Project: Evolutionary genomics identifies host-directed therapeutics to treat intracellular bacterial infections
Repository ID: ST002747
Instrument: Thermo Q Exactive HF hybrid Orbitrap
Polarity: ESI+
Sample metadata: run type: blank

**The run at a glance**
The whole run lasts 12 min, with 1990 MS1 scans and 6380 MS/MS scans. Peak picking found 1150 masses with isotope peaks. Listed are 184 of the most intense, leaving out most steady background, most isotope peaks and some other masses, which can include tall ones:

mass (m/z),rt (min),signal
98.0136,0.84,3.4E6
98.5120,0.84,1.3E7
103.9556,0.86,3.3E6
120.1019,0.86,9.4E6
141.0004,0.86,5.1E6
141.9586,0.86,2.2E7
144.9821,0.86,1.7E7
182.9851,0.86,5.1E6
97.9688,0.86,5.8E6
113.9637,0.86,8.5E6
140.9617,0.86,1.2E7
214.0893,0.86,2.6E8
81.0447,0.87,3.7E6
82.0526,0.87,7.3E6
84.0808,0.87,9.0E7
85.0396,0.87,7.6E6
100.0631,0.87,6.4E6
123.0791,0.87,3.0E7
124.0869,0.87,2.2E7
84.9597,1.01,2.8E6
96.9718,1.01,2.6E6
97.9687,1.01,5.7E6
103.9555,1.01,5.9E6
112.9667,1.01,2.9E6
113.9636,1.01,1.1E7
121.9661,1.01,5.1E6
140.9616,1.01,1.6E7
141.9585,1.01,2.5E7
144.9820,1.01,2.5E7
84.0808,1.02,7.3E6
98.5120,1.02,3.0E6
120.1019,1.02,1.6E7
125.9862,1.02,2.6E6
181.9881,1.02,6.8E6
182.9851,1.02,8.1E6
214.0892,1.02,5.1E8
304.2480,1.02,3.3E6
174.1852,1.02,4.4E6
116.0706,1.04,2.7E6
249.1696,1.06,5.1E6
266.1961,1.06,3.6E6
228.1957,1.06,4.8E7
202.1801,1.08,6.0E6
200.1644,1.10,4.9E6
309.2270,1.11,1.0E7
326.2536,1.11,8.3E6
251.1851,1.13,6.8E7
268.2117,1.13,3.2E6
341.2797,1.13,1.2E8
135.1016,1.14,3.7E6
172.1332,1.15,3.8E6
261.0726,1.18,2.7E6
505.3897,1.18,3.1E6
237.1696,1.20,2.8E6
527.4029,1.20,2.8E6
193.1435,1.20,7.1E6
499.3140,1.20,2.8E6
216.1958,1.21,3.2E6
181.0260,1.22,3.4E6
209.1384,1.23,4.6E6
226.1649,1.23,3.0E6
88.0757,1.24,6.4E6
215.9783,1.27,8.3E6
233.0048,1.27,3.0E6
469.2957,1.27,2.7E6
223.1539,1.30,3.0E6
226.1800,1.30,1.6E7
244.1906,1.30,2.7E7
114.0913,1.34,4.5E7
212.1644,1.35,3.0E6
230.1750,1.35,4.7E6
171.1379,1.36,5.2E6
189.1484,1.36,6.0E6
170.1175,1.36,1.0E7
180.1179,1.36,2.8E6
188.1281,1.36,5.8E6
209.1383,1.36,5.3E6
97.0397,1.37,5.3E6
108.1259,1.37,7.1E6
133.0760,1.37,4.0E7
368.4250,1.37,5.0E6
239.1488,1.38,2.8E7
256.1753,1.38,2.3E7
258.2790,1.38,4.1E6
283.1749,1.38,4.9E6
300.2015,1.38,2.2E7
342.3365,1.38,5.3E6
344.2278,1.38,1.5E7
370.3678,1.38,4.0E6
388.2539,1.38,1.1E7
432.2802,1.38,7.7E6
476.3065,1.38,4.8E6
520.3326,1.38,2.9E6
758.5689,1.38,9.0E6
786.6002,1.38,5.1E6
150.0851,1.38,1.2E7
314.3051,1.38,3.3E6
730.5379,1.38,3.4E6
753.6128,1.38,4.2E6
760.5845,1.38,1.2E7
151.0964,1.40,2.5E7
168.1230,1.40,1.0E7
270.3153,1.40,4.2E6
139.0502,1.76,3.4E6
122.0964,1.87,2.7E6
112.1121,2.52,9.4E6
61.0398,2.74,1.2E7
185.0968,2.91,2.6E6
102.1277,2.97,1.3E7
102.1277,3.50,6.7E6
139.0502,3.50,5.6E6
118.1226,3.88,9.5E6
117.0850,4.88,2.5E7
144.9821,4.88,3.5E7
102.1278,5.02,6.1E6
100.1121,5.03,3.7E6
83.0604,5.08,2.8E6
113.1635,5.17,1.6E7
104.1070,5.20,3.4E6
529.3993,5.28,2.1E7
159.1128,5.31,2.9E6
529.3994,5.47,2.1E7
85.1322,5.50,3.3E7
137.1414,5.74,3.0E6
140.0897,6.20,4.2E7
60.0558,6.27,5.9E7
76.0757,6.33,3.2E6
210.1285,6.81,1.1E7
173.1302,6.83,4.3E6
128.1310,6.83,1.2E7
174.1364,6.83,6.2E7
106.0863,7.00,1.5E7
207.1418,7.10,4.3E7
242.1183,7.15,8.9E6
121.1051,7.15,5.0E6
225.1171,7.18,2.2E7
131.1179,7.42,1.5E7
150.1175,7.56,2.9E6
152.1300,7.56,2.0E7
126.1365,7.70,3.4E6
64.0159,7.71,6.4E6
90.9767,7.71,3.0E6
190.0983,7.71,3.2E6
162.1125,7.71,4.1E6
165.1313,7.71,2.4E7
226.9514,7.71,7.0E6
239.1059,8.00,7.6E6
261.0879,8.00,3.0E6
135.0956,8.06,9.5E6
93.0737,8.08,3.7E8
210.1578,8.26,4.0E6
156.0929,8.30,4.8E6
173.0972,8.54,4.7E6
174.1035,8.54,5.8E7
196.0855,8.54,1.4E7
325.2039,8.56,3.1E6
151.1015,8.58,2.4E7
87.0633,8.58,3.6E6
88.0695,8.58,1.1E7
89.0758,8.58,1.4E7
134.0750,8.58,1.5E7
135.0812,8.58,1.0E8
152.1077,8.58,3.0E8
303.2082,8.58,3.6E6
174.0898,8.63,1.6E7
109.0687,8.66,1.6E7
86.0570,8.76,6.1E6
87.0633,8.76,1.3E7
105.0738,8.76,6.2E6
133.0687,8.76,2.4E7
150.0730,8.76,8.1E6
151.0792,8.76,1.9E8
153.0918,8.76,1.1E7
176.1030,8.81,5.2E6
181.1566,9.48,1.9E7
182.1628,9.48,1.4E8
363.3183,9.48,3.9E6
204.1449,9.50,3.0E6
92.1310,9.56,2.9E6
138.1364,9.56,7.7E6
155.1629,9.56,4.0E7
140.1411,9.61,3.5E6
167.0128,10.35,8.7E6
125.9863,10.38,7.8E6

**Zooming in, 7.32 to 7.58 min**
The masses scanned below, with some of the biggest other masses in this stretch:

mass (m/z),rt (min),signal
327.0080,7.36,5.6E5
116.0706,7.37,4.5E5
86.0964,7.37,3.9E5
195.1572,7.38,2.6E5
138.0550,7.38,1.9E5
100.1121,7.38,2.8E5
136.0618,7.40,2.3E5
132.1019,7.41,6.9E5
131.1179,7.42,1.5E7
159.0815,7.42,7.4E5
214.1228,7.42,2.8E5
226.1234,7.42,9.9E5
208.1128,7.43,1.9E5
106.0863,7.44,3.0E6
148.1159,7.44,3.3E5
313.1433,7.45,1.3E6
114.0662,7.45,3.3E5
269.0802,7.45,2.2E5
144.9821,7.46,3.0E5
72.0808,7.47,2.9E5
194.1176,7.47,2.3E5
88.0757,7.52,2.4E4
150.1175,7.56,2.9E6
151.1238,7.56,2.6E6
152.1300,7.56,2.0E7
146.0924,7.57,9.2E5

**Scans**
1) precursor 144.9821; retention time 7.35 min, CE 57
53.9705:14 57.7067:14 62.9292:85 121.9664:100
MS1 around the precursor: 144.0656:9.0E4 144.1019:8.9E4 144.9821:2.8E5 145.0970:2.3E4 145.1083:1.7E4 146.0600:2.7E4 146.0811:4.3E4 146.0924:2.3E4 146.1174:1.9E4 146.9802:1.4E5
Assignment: Reads as inorganic or metal-containing ion. A better scan would help confirm this.

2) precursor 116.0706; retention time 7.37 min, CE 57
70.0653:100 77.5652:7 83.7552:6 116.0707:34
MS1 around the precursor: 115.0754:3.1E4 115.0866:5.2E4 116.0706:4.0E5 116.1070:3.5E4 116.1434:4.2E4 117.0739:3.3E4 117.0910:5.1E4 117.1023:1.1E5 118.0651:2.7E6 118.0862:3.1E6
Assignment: Ion C5H10NO2+, likely [M+H]+ of C5H9NO2; structure open. Likely class: Carboxylic acids and derivatives. A better scan would help confirm this.
Annotated peaks: 70.0653: C4H8N+; 116.0707: C5H10NO2+ precursor
Candidates for C5H9NO2 [M+H]+, with the chance of each: Proline, O=C(O)C1CCCN1, p=29%; something else, p=71%

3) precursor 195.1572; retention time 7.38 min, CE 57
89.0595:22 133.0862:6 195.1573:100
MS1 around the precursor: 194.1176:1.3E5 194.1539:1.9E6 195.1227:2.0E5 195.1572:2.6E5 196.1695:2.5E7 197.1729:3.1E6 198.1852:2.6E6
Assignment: Composition C12H20NO+; not identified further. The selected precursor is its M+1 isotope peak.

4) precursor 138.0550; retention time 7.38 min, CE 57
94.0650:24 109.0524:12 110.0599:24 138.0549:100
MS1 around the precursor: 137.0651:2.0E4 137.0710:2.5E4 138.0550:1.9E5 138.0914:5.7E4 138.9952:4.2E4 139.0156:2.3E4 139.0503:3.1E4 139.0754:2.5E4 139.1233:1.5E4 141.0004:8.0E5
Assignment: Composition C7H8NO2+; not identified further.
Annotated peaks: 94.0650: C6H8N+; 109.0524: C6H7NO+•; 110.0599: C6H8NO+; 138.0549: C7H8NO2+ precursor

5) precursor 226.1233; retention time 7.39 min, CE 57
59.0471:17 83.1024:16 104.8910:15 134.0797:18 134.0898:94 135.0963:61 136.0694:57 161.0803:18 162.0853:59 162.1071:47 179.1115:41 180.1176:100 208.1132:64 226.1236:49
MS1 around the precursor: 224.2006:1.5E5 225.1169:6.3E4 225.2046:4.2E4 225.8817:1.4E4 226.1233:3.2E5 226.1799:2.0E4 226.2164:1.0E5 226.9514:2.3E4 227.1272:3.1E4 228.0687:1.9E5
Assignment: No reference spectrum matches. Formula: undetermined. Losses from the precursor: H2O to 208.1132, CH2O2 to 180.1176, CH2O2 + H2O to 162.1071.

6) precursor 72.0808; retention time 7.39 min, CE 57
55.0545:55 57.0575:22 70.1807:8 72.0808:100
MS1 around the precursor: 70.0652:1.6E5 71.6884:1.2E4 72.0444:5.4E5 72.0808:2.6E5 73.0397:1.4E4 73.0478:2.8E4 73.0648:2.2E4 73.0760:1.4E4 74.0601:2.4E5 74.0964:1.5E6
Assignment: Ion C4H10N+, likely [M+H]+ of C4H9N; structure open. The spectrum may be mixed.
Annotated peaks: 55.0545: C4H7+; 72.0808: C4H10N+ precursor
Candidates, with the chance of each: Pyrrolidine, C1CCNC1 as [M+H]+, p=25%; 1-amino-2-methylpropan-2-ol, CC(C)(O)CN as [M+H-H2O]+, p=5%; something else, p=70%

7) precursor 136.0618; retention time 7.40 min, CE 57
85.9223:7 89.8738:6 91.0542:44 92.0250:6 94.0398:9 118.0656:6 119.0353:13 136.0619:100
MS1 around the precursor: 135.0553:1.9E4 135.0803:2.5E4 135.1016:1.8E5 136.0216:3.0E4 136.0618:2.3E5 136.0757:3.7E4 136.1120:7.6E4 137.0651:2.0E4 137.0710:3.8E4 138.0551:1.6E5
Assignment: Composition C5H6N5+; not identified further.

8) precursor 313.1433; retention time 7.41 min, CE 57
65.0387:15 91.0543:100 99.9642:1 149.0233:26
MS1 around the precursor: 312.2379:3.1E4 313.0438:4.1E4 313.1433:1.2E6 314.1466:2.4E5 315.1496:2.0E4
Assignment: [M+H]+ of C19H20O4; probably Benzyl butyl phthalate, CCCCOC(=O)c1ccccc1C(=O)OCc1ccccc1 or a near isomer.
Annotated peaks: 65.0387: C5H5+; 91.0543: C7H7+; 149.0233: C8H5O3+

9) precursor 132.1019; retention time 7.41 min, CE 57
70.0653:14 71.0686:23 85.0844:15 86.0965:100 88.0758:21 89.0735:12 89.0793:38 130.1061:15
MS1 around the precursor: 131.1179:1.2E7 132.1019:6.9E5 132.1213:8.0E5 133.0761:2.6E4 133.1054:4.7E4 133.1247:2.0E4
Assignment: Composition C6H14NO2+; not identified further.
Annotated peaks: 70.0653: C4H8N+; 86.0965: C5H12N+; 88.0758: C4H10NO+

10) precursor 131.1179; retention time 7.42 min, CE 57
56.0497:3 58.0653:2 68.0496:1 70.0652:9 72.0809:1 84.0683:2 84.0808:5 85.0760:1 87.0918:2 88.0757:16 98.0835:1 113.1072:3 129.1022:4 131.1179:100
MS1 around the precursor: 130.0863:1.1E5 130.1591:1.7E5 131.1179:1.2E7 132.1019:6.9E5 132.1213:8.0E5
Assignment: Formula C6H14N2O, ion [M+H]+. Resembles 1-Piperazineethanol (N1CCN(CCO)CC1) but not peak for peak; possibly an isomer.
Annotated peaks: 56.0497: C3H6N+; 58.0653: C3H8N+; 70.0652: C4H8N+; 84.0808: C5H10N+; 88.0757: C4H10NO+; 113.1072: C6H13N2+; 131.1179: C6H15N2O+ precursor

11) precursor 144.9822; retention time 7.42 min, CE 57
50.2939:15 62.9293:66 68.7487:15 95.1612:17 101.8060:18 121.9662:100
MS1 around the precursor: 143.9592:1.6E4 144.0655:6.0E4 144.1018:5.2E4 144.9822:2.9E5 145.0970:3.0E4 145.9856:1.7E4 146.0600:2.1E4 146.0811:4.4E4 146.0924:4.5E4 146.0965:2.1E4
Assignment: Reads as inorganic or metal-containing ion.

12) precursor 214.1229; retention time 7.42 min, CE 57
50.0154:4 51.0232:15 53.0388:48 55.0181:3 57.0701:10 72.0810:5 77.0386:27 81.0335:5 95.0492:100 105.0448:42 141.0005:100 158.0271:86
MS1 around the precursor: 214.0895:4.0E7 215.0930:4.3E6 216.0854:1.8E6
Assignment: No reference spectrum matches. Formula: undetermined. Low-mass fragments fit 95.0492 C6H7O+, 81.0335 C5H5O+, 77.0386 C6H5+, 53.0388 C4H5+, 51.0232 C4H3+. The spectrum may be mixed.

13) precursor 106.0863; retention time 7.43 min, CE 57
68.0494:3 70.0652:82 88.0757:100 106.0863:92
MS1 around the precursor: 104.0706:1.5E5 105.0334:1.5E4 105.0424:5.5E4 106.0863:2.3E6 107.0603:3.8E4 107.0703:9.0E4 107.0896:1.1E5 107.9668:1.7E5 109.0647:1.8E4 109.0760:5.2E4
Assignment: [M+H]+ of C4H11NO2; probably Diethanolamine, OCCNCCO or a near isomer. Likely class: Organonitrogen compounds.
Annotated peaks: 70.0652: C4H8N+; 88.0757: C4H10NO+; 106.0863: C4H12NO2+ precursor
Candidates for C4H11NO2 [M+H]+, with the chance of each: Diethanolamine, OCCNCCO, p=43%; something else, p=57%

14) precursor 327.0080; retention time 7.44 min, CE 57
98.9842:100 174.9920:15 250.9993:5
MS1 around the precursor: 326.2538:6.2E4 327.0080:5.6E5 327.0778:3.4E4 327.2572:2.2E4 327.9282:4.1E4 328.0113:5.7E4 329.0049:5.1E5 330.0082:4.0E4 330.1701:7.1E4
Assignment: Best ion formula, uncertain: C9H19Cl3O4P+.
Annotated peaks: 250.9993: C6H14Cl2O4P+
Candidates for C9H18Cl3O4P [M+H]+, with the chance of each: Tris(2-chloropropyl) phosphate, CC(Cl)COP(=O)(OCC(C)Cl)OCC(C)Cl, p=39%; Tris(1-chloro-2-propyl)phosphate, CC(CCl)OP(=O)(OC(C)CCl)OC(C)CCl, p=17%; bis(1-chloropropan-2-yl) 2-chloropropyl phosphate, CC(Cl)COP(=O)(OC(C)CCl)OC(C)CCl, p=6%; 1-chloropropan-2-yl bis(2-chloropropyl) phosphate, CC(Cl)COP(=O)(OCC(C)Cl)OC(C)CCl, p=4%; Tris(3-chloropropyl) phosphate, O=P(OCCCCl)(OCCCCl)OCCCCl, p=4%; something else, p=30%

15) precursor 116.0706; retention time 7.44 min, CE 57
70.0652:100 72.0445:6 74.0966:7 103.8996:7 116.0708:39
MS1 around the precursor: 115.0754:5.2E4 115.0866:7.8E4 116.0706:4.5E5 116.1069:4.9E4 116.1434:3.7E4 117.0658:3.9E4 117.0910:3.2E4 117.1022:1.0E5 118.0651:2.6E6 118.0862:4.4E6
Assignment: Ion C5H10NO2+, likely [M+H]+ of C5H9NO2; structure open. Likely class: Carboxylic acids and derivatives.
Annotated peaks: 70.0652: C4H8N+; 72.0445: C3H6NO+; 116.0708: C5H10NO2+ precursor
Candidates for C5H9NO2 [M+H]+, with the chance of each: Proline, O=C(O)C1CCCN1, p=36%; something else, p=64%

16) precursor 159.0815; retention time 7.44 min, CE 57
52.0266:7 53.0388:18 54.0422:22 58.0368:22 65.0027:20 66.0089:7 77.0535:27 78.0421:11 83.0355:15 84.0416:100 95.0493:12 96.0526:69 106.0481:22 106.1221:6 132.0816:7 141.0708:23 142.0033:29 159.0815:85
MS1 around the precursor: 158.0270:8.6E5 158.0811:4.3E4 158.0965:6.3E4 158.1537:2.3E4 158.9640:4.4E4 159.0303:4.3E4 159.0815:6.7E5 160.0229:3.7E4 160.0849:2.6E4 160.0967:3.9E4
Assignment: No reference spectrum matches. Formula: undetermined. Losses from the precursor: H2O to 141.0708. Low-mass fragments fit 53.0388 C4H5+.

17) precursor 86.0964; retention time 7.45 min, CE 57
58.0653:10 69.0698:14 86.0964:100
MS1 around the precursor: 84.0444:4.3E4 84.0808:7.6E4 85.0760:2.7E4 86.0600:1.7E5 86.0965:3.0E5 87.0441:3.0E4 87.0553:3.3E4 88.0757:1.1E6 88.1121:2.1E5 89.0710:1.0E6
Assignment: Ion C5H12N+, likely [M+H]+ of C5H11N; structure open.
Annotated peaks: 58.0653: C3H8N+; 69.0698: C5H9+; 86.0964: C5H12N+ precursor

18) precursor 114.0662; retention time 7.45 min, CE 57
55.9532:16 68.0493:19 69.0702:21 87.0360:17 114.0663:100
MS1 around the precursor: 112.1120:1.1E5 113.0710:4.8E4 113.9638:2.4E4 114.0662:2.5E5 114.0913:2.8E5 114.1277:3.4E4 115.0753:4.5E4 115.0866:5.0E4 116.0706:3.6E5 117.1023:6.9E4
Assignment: Composition C4H8N3O+; not identified further. A better scan would help confirm this. The spectrum may be mixed.

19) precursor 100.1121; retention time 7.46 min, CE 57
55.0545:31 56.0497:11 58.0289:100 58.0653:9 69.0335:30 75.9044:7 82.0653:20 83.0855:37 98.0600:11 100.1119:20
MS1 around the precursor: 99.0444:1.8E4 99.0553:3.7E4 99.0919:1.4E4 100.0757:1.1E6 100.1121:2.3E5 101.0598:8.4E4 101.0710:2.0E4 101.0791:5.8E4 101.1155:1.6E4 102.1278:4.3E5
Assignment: Composition C6H14N+; not identified further. A better scan would help confirm this. The spectrum may be mixed.

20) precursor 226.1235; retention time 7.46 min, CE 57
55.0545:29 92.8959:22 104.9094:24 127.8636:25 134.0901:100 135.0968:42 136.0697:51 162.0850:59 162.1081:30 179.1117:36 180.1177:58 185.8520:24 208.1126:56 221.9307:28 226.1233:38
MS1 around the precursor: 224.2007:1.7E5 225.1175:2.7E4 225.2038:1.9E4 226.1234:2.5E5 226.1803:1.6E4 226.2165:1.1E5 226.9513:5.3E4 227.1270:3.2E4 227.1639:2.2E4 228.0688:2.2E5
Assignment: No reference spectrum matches. Formula: undetermined. Losses from the precursor: H2O to 208.1126, CH2O2 to 180.1177, CH2O2 + H2O to 162.1081. Low-mass fragments fit 55.0545 C4H7+.

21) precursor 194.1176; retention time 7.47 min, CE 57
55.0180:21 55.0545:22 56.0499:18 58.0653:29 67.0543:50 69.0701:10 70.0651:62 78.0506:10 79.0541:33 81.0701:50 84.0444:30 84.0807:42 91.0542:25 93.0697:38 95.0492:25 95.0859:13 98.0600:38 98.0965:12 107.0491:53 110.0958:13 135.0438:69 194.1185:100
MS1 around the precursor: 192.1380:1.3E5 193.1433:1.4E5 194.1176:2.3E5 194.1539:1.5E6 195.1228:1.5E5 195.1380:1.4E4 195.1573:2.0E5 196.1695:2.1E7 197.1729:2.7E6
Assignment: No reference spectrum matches. Formula: undetermined. Losses from the precursor: C3H9N to 135.0438. Low-mass fragments fit 107.0491 C7H7O+, 98.0965 C6H12N+, 98.0600 C5H8NO+, 95.0859 C7H11+, 95.0492 C6H7O+, 93.0697 C7H9+, 91.0542 C7H7+, 84.0807 C5H10N+, 84.0444 C4H6NO+, 81.0701 C6H9+, 79.0541 C6H7+, 70.0651 C4H8N+, 69.0701 C5H9+, 67.0543 C5H7+, 58.0653 C3H8N+, 56.0499 C3H6N+, 55.0545 C4H7+, 55.0180 C3H3O+. Commonly read as 91.0542 (benzyl or tropylium), 84.0807 (lysine or pipecolate immonium), 84.0444 (glutamate or glutamine fragment), though other structures fit. The spectrum may be mixed.

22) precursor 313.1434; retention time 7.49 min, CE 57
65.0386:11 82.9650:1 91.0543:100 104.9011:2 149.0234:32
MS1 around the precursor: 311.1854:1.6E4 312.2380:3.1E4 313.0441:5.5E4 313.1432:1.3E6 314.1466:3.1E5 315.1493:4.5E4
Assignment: [M+H]+ of C19H20O4; probably Benzyl butyl phthalate, CCCCOC(=O)c1ccccc1C(=O)OCc1ccccc1 or a near isomer.
Annotated peaks: 65.0386: C5H5+; 91.0543: C7H7+; 149.0234: C8H5O3+

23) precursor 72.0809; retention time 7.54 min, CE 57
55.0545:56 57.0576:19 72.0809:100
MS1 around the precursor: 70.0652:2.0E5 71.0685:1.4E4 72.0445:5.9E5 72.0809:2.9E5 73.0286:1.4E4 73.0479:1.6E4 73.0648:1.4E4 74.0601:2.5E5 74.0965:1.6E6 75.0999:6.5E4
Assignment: Ion C4H10N+, likely [M+H]+ of C4H9N; structure open. The spectrum may be mixed.
Annotated peaks: 55.0545: C4H7+; 72.0809: C4H10N+ precursor
Candidates for C4H9N [M+H]+, with the chance of each: Pyrrolidine, C1CCNC1, p=10%; but-1-en-2-amine, C=C(N)CC, p=3%; something else, p=87%

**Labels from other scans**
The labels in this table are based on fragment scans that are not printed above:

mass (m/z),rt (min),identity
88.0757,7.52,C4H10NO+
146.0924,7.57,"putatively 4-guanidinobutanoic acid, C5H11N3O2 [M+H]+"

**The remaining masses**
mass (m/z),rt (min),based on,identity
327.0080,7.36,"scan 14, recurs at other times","tentatively C9H19Cl3O4P+ (perhaps background, or a peak's tail)"
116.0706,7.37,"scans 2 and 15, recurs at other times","probably C5H9NO2 [M+H]+ (perhaps background, or a peak's tail)"
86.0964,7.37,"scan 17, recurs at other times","probably C5H11N [M+H]+ (perhaps background, or a peak's tail)"
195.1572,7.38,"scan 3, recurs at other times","perhaps an isotope peak of C12H20NO+ (perhaps background, or a peak's tail)"
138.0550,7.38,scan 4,C7H8NO2+
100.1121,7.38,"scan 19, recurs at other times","probably C6H14N+ (the spectrum may be mixed) (perhaps background, or a peak's tail)"
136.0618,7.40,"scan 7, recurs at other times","probably C5H6N5+ (perhaps background, or a peak's tail)"
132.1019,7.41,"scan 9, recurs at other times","C6H14NO2+ (perhaps background, or a peak's tail)"
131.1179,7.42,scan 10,"tentatively 1-Piperazineethanol or an isomer, C6H14N2O [M+H]+, usually a lab contaminant"
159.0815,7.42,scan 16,not assigned
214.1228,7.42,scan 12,not assigned
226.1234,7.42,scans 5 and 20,not assigned
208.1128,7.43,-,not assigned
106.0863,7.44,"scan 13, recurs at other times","likely Diethanolamine or an isomer, C4H11NO2 [M+H]+, usually a lab contaminant (perhaps background, or a peak's tail)"
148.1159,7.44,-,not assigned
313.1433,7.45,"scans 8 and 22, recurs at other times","likely Benzyl butyl phthalate or an isomer, C19H20O4 [M+H]+, usually a lab contaminant (perhaps background, or a peak's tail)"
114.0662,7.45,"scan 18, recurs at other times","probably C4H8N3O+ (the spectrum may be mixed) (perhaps background, or a peak's tail)"
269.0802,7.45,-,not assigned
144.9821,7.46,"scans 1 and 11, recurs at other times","probably an inorganic or metal-containing ion (perhaps background, or a peak's tail)"
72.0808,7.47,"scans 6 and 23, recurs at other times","probably C4H9N [M+H]+ (the spectrum may be mixed) (perhaps background, or a peak's tail)"
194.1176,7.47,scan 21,not assigned
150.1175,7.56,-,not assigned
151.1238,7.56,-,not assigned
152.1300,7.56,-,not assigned